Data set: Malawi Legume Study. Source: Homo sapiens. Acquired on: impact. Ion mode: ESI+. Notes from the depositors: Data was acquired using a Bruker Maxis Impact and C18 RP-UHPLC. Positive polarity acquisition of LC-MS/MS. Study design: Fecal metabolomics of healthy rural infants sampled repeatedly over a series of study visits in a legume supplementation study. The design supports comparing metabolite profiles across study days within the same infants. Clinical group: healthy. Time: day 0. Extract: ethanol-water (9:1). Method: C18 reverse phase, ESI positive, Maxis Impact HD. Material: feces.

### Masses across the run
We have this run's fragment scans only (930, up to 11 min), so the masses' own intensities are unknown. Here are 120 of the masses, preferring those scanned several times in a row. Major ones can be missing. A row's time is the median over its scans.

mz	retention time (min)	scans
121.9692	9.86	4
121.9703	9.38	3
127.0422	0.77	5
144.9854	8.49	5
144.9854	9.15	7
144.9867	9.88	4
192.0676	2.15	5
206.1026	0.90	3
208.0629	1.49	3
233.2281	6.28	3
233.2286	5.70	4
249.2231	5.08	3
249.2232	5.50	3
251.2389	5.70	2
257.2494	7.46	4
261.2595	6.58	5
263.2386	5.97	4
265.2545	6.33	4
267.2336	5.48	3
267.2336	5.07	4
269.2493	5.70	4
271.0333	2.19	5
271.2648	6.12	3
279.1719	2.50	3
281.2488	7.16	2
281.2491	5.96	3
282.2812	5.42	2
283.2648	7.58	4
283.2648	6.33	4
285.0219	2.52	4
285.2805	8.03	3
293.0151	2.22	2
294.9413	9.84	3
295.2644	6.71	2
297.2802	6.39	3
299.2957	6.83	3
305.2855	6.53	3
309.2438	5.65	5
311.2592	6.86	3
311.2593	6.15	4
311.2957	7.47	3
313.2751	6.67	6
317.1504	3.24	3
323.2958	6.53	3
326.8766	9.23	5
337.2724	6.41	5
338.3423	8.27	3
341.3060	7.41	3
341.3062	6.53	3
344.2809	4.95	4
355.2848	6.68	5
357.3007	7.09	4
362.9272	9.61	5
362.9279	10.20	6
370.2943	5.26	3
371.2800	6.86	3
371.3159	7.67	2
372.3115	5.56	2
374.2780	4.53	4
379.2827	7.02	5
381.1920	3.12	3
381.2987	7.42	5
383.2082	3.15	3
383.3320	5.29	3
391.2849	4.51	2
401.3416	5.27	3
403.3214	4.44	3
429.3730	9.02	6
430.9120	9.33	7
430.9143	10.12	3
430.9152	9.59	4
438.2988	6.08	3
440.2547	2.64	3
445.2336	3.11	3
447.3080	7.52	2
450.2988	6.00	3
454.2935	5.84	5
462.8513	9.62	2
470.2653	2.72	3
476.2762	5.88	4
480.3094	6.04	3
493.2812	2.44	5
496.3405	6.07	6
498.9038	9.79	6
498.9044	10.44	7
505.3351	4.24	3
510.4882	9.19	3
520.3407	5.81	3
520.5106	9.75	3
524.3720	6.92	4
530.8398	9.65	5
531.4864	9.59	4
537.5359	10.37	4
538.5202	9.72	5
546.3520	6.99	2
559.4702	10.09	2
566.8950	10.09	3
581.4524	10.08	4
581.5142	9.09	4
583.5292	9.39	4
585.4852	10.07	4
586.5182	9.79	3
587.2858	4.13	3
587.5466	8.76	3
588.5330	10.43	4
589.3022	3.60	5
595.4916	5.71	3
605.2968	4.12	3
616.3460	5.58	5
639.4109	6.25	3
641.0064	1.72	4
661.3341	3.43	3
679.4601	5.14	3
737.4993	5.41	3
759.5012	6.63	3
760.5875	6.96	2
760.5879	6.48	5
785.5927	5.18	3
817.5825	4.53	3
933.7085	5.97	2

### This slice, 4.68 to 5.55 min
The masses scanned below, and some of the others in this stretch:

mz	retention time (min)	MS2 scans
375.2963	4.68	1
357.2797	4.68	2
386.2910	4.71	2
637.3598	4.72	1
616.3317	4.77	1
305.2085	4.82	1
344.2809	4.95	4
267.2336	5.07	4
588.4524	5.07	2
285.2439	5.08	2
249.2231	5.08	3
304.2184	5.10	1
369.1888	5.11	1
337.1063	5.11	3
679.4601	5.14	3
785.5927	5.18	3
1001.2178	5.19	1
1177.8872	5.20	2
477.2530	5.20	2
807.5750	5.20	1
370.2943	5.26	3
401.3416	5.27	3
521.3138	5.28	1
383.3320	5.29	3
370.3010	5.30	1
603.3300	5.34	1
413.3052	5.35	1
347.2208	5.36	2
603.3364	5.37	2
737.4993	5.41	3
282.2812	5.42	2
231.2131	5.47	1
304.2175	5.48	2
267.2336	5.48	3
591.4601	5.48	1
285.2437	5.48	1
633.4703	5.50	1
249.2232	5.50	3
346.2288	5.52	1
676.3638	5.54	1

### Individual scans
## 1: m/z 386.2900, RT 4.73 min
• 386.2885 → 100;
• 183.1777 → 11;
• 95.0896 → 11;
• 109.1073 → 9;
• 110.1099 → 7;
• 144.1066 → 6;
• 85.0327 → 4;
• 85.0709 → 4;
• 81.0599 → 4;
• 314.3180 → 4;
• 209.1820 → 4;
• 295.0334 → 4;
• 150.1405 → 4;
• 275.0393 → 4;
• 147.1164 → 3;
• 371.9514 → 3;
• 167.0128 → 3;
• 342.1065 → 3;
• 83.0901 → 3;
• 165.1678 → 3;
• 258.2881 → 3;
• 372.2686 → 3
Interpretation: Ion formula probably C21H40NO5+. A better scan would help confirm this.

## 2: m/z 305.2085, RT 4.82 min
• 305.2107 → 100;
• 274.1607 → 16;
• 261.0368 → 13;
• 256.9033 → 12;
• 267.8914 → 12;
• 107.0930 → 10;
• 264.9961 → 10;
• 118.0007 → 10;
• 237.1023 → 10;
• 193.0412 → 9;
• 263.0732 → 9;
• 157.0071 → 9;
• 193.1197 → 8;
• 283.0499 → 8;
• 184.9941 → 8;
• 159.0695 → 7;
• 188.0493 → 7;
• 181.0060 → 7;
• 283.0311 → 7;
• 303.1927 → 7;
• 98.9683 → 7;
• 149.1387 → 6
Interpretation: Ion formula C17H30NaO3+; adduct and structure open. Another ion of the same compound would help confirm this.

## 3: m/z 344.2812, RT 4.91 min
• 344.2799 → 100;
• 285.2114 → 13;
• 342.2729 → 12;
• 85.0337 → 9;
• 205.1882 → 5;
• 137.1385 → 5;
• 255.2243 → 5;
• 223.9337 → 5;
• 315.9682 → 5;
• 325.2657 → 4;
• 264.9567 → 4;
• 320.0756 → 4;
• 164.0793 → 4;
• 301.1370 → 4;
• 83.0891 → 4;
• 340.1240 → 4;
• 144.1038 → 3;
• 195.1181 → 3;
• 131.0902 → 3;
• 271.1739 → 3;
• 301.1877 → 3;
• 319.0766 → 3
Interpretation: Ion formula C19H38NO4+; adduct and structure open. A better scan would help confirm this.

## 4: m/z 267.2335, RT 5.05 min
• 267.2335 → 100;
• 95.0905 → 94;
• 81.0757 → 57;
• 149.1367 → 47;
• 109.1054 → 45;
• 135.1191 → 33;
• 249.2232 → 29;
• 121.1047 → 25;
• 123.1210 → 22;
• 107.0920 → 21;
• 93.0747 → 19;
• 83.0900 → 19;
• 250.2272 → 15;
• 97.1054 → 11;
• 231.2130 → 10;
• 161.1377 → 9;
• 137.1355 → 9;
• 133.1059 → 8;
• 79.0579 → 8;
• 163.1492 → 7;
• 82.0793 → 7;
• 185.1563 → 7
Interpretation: Ion formula probably C17H31O2+. Another ion of the same compound would help confirm this. Much of the strong signal is not assigned to this ion.

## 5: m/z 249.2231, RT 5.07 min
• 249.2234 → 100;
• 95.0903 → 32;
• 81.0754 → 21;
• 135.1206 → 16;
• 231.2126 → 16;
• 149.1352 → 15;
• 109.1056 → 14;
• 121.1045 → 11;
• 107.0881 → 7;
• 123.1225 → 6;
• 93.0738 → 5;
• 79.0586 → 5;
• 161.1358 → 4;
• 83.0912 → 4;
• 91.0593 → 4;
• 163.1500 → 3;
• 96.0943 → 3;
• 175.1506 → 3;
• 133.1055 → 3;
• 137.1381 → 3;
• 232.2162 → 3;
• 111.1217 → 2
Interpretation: Ion formula C17H29O+; adduct and structure open. A better scan would help confirm this.

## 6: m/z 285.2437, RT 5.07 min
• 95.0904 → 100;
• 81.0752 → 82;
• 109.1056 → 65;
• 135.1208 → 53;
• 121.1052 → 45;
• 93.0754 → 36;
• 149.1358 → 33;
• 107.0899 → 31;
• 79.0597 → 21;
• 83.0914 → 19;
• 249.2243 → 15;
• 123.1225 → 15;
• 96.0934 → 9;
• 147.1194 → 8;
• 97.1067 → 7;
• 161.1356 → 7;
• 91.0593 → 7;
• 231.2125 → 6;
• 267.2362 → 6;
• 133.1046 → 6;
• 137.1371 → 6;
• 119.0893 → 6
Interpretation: Ion formula probably C17H33O3+. Much of the strong signal is not assigned to this ion.

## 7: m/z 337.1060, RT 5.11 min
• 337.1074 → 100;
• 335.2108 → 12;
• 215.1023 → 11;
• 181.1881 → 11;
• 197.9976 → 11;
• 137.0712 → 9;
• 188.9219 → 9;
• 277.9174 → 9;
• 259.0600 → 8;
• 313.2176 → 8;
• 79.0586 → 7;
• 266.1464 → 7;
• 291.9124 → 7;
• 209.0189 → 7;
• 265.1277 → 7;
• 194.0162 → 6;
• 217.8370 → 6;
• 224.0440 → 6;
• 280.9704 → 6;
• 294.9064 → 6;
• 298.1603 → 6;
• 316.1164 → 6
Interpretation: Ion formula probably C20H17O5+. A better scan would help confirm this.

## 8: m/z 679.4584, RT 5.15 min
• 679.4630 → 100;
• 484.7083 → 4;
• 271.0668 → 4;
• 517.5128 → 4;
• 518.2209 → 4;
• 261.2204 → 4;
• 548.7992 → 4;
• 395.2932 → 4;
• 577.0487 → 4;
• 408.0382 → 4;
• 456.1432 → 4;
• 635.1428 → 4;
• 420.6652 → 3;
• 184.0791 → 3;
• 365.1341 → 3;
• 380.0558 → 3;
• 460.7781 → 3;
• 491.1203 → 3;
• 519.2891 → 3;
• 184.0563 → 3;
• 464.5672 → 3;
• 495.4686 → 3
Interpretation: Ion formula probably C33H68NaO12+. Another ion of the same compound would help confirm this.

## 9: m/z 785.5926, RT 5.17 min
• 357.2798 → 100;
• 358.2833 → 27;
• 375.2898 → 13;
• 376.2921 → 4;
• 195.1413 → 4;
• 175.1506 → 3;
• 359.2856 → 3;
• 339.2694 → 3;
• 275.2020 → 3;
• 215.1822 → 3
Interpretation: Ion formula C48H81O8+; adduct and structure open. A better scan would help confirm this. (p = 0.98).
Assigned peaks:
375.2898 C24H39O3+
357.2798 C24H37O2+

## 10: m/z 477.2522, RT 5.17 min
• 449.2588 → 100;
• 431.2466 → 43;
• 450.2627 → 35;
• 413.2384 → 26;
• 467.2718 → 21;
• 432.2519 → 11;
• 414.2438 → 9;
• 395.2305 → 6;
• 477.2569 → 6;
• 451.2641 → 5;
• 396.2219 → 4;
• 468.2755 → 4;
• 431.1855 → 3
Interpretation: Precursor loses CO to 449.2588, CH2O2 to 431.2466, CH2O2 + H2O to 413.2384. No confident formula. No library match.

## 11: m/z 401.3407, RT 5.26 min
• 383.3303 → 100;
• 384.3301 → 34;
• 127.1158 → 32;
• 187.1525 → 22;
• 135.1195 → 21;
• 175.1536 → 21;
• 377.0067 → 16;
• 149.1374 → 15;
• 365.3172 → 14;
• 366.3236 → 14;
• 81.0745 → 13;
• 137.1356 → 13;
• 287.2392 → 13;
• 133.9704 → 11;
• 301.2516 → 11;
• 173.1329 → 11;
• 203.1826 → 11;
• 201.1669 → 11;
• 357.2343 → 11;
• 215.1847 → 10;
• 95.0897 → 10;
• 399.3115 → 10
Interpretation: Ion formula C27H45O2+; adduct and structure open. Much of the strong signal is not assigned to this ion.

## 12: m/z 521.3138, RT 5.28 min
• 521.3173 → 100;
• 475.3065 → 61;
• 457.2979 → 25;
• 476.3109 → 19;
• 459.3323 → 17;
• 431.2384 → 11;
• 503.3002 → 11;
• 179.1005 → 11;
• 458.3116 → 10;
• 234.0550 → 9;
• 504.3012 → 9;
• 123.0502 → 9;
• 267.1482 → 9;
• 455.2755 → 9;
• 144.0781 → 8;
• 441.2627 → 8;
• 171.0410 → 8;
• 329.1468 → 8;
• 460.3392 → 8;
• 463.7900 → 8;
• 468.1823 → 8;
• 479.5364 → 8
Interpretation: Precursor loses H2O to 503.3002, CH2O2 to 475.3065, CH2O2 + H2O to 457.2979. No confident formula. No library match.

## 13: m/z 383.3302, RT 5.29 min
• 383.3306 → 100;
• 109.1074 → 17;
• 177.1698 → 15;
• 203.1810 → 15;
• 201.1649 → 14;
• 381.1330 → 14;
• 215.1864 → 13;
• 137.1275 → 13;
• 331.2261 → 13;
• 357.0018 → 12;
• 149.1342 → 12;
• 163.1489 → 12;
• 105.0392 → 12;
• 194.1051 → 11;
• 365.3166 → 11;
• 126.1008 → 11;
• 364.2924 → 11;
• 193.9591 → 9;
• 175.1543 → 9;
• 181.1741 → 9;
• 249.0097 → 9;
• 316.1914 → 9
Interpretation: Ion formula probably C27H43O+.

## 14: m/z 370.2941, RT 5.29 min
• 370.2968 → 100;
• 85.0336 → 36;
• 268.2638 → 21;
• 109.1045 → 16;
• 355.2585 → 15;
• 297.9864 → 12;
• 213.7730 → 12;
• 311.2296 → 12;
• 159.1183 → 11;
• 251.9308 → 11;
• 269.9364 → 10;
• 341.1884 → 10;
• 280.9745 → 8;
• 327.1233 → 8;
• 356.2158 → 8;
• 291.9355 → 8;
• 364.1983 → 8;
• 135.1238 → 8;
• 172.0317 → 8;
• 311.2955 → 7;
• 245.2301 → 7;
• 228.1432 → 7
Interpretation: Ion formula probably C21H40NO4+. A better scan would help confirm this.

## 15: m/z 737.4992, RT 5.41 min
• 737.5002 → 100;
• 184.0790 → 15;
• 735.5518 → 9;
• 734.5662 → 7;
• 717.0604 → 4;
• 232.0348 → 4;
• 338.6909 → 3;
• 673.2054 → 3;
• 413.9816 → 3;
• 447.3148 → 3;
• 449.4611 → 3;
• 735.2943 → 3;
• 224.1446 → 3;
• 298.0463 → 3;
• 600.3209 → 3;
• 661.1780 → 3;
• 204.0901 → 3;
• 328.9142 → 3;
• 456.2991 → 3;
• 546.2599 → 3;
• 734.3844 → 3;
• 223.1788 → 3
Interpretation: Ion formula probably C36H74NaO13+. Another ion of the same compound would help confirm this.

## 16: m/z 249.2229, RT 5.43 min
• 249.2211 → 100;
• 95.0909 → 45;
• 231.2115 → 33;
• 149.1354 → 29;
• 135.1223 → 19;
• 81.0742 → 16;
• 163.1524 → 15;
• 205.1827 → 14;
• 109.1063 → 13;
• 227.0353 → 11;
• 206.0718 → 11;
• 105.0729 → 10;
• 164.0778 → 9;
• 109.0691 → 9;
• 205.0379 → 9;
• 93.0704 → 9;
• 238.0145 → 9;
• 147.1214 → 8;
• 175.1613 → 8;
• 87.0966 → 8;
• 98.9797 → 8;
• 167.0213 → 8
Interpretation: Ion formula probably C17H29O+. A better scan would help confirm this. Much of the strong signal is not assigned to this ion.

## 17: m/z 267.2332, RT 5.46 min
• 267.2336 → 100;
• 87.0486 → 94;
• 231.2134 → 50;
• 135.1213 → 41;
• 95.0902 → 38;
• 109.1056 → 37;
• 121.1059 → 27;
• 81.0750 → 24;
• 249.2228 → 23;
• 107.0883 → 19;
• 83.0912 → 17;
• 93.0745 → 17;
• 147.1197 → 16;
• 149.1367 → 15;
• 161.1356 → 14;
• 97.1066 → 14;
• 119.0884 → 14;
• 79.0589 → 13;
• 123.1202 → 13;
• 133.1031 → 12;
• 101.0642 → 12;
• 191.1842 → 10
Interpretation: Ion formula C17H31O2+; adduct and structure open. A better scan would help confirm this. Much of the strong signal is not assigned to this ion.

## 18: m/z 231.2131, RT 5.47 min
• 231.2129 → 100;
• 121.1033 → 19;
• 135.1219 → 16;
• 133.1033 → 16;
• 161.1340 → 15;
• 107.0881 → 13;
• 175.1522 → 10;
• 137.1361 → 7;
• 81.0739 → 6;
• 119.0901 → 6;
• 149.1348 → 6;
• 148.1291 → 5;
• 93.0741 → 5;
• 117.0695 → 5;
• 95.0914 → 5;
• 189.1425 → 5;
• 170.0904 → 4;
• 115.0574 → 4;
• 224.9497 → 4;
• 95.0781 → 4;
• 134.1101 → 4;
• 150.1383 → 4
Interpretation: No confident formula. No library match.

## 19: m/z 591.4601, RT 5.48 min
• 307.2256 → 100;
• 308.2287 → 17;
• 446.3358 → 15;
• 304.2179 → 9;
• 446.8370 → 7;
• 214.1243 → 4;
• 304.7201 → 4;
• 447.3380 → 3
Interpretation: Ion formula probably C34H64NaO6+. (p = 0.70)

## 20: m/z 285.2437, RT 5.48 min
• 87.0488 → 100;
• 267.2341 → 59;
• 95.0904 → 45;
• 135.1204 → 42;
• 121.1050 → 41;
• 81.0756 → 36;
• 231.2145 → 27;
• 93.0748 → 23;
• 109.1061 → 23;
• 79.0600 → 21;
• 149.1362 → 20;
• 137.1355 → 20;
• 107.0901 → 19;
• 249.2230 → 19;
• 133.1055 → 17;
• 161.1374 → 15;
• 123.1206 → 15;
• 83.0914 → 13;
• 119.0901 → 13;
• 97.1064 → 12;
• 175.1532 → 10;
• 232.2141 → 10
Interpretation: Ion formula probably C17H33O3+. Another ion of the same compound would help confirm this. Much of the strong signal is not assigned to this ion.

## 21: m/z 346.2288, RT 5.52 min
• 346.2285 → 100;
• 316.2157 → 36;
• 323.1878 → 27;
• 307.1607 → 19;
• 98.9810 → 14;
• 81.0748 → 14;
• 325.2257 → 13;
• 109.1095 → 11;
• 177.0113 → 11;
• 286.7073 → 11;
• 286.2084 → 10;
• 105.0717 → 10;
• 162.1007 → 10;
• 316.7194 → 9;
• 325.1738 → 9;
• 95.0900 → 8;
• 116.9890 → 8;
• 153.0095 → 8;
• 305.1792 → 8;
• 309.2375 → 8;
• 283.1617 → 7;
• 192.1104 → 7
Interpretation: Precursor loses C2H4O2 to 286.2084. No confident formula. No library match.

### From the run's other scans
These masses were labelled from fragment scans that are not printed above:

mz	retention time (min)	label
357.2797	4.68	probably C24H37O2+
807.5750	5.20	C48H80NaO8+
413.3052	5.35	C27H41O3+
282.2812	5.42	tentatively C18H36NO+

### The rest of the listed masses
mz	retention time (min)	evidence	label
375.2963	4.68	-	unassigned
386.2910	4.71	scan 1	tentatively C21H40NO5+
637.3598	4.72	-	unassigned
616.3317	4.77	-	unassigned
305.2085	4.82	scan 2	probably C17H30NaO3+
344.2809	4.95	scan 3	probably C19H38NO4+
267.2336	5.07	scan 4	tentatively C17H31O2+ (the spectrum may be mixed)
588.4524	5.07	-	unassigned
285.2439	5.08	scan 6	tentatively C17H33O3+ (the spectrum may be mixed)
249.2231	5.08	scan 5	probably C17H29O+
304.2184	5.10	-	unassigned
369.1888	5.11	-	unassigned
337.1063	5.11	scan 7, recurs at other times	tentatively C20H17O5+ (perhaps background, or a peak's tail)
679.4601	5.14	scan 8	tentatively C33H68NaO12+
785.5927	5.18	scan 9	probably C48H81O8+
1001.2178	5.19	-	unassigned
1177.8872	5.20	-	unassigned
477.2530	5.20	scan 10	unassigned
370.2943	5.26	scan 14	tentatively C21H40NO4+
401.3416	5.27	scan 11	probably C27H45O2+ (the spectrum may be mixed)
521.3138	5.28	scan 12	unassigned
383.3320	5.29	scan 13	tentatively C27H43O+
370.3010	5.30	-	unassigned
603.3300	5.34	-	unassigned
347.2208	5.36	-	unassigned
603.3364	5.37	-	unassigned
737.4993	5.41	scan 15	tentatively C36H74NaO13+
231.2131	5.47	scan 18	unassigned
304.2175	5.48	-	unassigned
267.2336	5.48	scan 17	probably C17H31O2+ (the spectrum may be mixed)
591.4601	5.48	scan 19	tentatively C34H64NaO6+
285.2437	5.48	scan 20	tentatively C17H33O3+ (the spectrum may be mixed)
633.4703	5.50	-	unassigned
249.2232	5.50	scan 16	tentatively C17H29O+ (the spectrum may be mixed)
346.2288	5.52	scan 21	unassigned
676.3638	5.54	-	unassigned